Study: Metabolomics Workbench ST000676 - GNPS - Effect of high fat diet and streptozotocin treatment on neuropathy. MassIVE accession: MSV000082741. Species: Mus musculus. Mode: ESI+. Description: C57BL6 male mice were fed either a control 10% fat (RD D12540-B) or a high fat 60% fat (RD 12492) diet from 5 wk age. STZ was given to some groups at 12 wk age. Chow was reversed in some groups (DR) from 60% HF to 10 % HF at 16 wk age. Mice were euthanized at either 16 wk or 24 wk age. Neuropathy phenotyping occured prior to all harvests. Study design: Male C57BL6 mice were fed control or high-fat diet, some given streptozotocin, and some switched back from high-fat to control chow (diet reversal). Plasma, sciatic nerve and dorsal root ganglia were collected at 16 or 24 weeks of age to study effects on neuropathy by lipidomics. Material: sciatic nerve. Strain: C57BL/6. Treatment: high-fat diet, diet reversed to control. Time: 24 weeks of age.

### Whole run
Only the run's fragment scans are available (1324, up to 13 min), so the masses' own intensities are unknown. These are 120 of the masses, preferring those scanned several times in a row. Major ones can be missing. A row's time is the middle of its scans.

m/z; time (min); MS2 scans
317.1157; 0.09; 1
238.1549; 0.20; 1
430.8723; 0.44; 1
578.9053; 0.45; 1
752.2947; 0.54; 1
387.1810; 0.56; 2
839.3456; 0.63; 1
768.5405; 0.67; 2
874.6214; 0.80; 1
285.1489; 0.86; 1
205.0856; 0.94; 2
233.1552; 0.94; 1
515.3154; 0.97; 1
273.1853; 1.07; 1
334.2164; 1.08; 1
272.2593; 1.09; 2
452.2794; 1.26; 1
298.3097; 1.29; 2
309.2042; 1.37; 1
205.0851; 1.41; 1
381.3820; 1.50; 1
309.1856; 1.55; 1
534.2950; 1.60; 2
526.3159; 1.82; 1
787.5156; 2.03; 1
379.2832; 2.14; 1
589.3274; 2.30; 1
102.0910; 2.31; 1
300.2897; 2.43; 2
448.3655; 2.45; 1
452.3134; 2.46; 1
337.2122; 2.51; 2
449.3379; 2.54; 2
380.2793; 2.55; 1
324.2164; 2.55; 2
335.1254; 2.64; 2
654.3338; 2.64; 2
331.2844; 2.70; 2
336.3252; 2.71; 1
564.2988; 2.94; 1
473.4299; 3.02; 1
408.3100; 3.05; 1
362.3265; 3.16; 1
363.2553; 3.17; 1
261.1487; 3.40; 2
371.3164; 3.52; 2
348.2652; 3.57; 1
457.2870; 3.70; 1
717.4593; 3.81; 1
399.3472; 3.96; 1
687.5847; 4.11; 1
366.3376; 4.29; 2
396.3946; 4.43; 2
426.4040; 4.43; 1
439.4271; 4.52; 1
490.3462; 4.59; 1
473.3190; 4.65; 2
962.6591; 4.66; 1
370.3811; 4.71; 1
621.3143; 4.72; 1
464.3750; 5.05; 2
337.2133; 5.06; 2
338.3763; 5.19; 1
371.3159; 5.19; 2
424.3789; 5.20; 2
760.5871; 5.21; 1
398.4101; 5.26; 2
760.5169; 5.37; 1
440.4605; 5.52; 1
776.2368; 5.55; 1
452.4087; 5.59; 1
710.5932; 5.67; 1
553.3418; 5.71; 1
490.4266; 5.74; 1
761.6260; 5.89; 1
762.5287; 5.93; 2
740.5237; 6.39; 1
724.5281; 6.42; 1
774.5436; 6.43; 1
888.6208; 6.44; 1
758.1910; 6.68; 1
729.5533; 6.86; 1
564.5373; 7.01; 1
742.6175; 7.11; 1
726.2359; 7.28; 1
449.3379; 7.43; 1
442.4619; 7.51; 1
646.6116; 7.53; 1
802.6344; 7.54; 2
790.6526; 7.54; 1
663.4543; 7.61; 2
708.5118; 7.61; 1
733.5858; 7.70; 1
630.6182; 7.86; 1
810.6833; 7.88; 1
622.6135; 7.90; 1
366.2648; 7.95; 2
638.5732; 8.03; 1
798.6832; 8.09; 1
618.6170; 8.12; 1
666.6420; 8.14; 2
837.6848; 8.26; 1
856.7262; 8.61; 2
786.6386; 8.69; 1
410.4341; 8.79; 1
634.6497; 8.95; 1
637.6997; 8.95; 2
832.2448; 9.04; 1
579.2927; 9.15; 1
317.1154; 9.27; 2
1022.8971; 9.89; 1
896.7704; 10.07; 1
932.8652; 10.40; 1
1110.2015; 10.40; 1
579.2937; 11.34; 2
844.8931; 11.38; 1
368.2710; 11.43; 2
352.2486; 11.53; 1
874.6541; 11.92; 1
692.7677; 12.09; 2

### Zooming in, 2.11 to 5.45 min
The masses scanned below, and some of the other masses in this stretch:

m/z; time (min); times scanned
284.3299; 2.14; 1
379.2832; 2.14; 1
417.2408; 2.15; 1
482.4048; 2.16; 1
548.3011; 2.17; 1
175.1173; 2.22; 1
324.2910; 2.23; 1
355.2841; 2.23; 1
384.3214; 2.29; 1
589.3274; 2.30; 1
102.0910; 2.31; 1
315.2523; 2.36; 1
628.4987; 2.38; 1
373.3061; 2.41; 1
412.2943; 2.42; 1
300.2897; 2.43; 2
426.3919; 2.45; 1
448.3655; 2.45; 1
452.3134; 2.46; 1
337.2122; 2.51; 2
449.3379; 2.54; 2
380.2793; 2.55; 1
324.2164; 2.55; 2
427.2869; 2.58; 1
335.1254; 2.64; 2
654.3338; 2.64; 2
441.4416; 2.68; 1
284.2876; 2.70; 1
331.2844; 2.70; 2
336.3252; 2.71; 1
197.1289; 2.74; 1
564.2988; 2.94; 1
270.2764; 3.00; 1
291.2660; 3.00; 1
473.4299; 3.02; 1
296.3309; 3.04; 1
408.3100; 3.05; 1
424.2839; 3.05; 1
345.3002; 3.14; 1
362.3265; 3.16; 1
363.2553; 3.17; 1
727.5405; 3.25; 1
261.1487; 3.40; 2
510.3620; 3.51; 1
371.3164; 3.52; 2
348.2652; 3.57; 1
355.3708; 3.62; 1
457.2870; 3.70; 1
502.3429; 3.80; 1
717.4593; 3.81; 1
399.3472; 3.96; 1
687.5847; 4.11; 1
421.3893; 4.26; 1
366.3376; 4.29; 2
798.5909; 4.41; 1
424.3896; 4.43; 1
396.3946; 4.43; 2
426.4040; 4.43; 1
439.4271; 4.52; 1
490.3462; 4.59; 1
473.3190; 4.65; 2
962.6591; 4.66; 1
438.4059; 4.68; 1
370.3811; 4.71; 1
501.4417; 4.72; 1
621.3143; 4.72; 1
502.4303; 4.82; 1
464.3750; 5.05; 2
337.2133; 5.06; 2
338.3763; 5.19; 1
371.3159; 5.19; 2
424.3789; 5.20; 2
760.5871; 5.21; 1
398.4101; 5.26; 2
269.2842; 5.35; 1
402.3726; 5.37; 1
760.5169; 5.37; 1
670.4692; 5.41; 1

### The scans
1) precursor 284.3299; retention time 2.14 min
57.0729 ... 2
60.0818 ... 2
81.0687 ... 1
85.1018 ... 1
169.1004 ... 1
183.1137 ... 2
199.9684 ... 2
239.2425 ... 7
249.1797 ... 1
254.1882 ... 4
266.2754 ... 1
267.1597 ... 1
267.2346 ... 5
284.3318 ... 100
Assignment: Fragments with one fitting formula: 85.1018 C6H13+. No formula scored well. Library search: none.

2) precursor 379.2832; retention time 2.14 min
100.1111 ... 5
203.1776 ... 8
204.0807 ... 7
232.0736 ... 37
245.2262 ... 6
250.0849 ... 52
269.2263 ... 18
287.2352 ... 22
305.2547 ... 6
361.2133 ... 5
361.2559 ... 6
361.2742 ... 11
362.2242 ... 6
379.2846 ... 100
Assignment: Ion formula C23H39O4+; adduct and structure open. This scan alone may not settle the call.

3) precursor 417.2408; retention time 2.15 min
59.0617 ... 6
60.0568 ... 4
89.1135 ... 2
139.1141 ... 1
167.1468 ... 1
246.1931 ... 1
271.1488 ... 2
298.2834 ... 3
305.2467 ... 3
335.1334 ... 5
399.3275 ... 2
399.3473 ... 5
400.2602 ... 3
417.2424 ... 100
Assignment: Best ion formula, uncertain: C23H38KO4+. Another ion of the same compound would help confirm this.

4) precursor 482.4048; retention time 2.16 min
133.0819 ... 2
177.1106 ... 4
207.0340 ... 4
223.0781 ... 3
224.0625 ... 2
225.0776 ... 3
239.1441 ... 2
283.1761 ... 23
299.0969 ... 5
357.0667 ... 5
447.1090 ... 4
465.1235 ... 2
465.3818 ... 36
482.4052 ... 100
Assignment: Ion formula C25H56NO7+; adduct and structure open. This scan alone may not settle the call.

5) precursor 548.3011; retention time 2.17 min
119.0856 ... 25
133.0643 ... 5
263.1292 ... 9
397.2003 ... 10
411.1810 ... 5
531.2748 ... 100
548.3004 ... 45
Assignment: Ion C33H42NO6+, likely [M+NH4]+ of C33H38O6; structure open. Estimated probability 0.90.
Peaks:
- m/z 119.0856 C9H11+
- m/z 133.0643 C9H9O+
- m/z 397.2003 C24H29O5+
- m/z 411.1810 C24H27O6+
- m/z 531.2748 C33H39O6+
- m/z 548.3004 C33H42NO6+ precursor

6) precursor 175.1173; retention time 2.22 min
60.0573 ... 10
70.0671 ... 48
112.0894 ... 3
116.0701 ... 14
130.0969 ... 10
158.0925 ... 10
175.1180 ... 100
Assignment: Fragments with one fitting formula: 130.0969 C5H12N3O+, 116.0701 C5H10NO2+. No formula scored well. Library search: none.

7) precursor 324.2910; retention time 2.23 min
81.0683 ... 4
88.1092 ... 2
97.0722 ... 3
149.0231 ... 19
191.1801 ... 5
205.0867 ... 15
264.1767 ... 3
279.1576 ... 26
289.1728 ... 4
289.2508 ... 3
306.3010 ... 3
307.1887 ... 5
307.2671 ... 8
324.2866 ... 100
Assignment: No formula scored well. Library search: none.

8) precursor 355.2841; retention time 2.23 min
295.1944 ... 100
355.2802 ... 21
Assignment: Best ion formula, uncertain: C21H39O4+. This scan alone may not settle the call. Much of the strong signal is not assigned to this ion.

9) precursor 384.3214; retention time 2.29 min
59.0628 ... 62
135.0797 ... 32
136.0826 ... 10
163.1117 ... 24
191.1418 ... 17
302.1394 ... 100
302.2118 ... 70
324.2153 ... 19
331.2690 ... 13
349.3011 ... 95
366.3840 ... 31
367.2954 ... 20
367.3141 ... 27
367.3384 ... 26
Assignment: Losses from the precursor: NH3 to 367.2954. No formula scored well. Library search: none.

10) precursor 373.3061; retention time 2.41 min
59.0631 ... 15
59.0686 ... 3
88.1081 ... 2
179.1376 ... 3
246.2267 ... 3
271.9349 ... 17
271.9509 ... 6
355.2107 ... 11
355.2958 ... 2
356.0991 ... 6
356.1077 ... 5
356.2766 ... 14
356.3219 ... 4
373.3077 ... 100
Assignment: Losses from the precursor: H2O to 355.2958. No formula scored well. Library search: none.

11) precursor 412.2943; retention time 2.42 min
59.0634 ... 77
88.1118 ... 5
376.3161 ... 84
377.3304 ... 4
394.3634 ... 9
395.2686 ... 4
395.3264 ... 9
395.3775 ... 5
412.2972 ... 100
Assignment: Losses from the precursor: HCl to 376.3161. Fragments with one fitting formula: 88.1118 C5H14N+. No formula scored well. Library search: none.

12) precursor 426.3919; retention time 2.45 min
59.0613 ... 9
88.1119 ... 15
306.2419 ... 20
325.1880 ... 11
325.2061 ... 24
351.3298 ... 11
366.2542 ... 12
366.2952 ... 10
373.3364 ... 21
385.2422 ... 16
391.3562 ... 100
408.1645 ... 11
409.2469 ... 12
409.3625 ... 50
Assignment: Fragments with one fitting formula: 88.1119 C5H14N+, 59.0613 C2H7N2+. No formula scored well. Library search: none.

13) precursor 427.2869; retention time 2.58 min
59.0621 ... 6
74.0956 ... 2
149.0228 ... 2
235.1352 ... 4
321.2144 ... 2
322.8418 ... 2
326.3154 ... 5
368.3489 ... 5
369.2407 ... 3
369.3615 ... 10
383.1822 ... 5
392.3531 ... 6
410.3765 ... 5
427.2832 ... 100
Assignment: Fragments with one fitting formula: 74.0956 C4H12N+. No formula scored well. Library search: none.

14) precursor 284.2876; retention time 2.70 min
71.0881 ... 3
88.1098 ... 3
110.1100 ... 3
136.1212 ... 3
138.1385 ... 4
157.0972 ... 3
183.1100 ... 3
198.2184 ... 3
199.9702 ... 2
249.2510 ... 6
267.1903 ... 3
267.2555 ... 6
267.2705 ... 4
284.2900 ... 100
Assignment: Losses from the precursor: H2O + NH3 to 249.2510. No formula scored well. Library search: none.

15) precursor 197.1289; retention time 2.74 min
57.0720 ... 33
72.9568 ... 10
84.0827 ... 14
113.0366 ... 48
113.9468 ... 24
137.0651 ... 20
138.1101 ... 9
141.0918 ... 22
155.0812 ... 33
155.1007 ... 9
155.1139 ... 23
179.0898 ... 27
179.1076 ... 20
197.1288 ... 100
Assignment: Best ion formula, uncertain: C10H17N2O2+. Another ion of the same compound would help confirm this.

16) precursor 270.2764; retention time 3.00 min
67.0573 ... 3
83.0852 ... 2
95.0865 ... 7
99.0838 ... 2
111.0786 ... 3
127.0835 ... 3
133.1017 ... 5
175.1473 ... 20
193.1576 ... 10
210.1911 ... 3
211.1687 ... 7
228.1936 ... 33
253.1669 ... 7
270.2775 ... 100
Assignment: No formula scored well. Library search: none.

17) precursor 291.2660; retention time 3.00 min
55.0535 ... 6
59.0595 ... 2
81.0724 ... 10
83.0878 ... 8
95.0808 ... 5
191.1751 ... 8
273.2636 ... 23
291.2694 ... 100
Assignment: Fragments with one fitting formula: 59.0595 C2H7N2+, 55.0535 C4H7+. No formula scored well. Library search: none.

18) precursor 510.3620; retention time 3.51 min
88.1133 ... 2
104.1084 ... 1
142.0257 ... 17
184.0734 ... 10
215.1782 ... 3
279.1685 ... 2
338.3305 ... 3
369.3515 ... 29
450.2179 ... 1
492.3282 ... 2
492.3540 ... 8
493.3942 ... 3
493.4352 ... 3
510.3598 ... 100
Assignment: Ranked ion formulas (unconfirmed): C29H52NO4S+ 0.41. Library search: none.

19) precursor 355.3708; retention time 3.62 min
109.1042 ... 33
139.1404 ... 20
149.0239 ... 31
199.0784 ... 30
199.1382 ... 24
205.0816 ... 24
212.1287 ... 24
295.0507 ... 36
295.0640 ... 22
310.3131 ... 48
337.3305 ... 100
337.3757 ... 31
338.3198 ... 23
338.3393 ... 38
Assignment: Losses from the precursor: C2H7N to 310.3131. No formula scored well. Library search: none.

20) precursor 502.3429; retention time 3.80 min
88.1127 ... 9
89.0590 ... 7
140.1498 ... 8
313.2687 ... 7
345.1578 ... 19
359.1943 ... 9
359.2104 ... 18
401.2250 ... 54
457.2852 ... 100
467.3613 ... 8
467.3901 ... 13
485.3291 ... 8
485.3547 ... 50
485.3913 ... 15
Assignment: Losses from the precursor: C2H7N to 457.2852. Fragments with one fitting formula: 89.0590 C4H9O2+, 88.1127 C5H14N+. No formula scored well. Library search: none.

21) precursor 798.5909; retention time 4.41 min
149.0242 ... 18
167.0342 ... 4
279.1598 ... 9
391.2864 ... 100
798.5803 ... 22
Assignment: Ion C48H80NO8+, likely [2M+NH4]+ of C24H38O4; structure open. Estimated probability 0.74. Class: Benzene and substituted derivatives. Another ion of the same compound would help confirm this.
Peaks:
- m/z 149.0242 C8H5O3+
- m/z 167.0342 C8H7O4+
- m/z 279.1598 C16H23O4+
- m/z 391.2864 C27H37NO+•
- m/z 798.5803 C48H80NO8+ precursor

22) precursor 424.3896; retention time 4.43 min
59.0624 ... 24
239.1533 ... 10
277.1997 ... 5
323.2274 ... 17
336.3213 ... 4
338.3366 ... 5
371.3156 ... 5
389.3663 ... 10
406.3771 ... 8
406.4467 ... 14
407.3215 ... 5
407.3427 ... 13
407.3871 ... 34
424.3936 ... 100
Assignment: Losses from the precursor: H2O to 406.3771. No formula scored well. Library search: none.

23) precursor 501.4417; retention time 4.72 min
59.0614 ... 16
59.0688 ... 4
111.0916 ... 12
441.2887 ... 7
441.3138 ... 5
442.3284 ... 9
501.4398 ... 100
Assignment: Best ion formula, uncertain: C32H57N2O2+. Another ion of the same compound would help confirm this.

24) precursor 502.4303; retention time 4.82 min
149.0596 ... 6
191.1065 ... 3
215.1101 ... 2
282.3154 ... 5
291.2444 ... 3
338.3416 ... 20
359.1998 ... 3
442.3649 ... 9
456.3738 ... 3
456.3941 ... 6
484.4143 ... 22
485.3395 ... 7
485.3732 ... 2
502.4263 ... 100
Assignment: Best ion formula, uncertain: C32H56NO3+. Estimated probability 0.89.
Peaks:
- m/z 149.0596 C9H9O2+
- m/z 191.1065 C12H15O2+
- m/z 282.3154 C19H40N+
- m/z 338.3416 C22H44NO+
- m/z 442.3649 C29H48NO2+
- m/z 456.3941 C31H52O2+•
- m/z 484.4143 C32H54NO2+
- m/z 502.4263 C32H56NO3+ precursor

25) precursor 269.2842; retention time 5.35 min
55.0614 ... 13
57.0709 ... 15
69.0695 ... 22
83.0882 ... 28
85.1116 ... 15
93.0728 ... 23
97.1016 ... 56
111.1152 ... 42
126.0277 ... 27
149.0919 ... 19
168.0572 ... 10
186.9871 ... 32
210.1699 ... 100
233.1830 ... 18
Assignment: Ion C18H37O+, likely [M+H]+ of C18H36O; structure open.

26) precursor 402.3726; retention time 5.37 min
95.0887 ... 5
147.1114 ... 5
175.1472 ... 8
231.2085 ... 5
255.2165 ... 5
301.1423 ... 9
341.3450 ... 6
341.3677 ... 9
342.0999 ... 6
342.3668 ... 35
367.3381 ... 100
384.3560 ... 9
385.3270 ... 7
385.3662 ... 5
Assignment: Best ion formula, uncertain: C27H48NO+. This scan alone may not settle the call.

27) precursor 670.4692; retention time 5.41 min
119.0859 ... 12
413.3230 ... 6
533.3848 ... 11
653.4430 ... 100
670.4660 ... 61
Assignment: Ion C40H64NO7+, likely [M+NH4]+ of C40H60O7; structure open. Estimated probability 0.79.
Peaks:
- m/z 119.0859 C9H11+
- m/z 533.3848 C32H53O6+
- m/z 653.4430 C40H61O7+
- m/z 670.4660 C40H64NO7+ precursor

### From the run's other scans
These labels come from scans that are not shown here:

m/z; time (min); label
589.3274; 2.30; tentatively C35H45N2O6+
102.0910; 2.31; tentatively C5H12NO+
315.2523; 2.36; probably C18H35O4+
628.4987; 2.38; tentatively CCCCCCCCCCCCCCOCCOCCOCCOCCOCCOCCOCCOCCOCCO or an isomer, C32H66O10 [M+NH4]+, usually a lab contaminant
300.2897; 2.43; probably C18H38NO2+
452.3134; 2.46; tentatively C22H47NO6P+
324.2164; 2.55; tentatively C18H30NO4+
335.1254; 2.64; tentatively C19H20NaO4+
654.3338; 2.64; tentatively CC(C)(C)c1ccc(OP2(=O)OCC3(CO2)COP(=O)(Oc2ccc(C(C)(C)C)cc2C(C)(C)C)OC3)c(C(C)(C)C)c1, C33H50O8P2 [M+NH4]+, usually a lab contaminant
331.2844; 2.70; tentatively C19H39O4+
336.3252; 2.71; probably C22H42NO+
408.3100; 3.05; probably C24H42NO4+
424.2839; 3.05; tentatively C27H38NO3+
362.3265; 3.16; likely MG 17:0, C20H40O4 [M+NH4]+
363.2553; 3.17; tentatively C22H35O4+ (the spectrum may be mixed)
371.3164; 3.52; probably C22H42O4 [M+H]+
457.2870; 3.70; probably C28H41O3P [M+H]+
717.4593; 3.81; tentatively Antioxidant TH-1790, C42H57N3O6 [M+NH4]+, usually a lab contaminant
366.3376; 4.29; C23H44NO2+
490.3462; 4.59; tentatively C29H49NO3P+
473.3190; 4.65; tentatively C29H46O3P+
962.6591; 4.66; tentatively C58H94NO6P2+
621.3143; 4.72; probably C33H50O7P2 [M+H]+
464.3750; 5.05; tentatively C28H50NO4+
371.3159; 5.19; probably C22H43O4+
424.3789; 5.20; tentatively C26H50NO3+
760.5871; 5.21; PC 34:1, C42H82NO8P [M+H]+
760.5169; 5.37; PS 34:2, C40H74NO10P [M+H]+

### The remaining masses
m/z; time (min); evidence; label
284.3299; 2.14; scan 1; unknown
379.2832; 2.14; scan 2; probably C23H39O4+
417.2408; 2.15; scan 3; tentatively C23H38KO4+
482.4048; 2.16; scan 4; probably C25H56NO7+
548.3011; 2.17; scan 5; probably C33H38O6 [M+NH4]+
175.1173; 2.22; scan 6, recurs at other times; unknown (perhaps background, or a peak's tail)
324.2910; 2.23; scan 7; unknown
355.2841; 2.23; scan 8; tentatively C21H39O4+ (the spectrum may be mixed)
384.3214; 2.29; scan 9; unknown
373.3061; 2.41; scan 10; unknown
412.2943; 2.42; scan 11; unknown
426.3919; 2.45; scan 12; unknown
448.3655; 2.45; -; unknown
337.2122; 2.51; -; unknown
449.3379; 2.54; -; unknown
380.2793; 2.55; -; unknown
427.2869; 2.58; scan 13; unknown
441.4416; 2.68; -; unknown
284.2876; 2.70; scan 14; unknown
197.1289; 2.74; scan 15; tentatively C10H17N2O2+
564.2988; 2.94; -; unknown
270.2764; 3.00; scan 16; unknown
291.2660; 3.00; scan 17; unknown
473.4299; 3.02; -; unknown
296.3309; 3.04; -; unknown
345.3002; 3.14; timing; probably [M+H]+ of the molecule that gives 362.3265 (likely MG 17:0)
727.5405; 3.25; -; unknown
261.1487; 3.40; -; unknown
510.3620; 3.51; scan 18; unknown
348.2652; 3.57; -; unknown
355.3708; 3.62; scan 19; unknown
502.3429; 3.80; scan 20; unknown
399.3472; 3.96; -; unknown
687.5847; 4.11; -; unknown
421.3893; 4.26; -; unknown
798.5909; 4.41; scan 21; probably C24H38O4 [2M+NH4]+
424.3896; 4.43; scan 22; unknown
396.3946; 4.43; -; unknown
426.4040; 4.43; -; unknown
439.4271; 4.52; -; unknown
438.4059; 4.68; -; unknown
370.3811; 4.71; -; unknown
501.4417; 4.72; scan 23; tentatively C32H57N2O2+
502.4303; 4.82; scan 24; tentatively C32H56NO3+
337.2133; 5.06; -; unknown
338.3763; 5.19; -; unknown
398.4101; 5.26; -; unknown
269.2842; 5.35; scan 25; probably C18H36O [M+H]+
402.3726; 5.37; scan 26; tentatively C27H48NO+
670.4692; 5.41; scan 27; probably C40H60O7 [M+NH4]+

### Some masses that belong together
- At 3.16 min, 2 masses probably come from one molecule, likely MG 17:0 (C20H40O4): 362.3265 [M+NH4]+ and 345.3002 [M+H]+.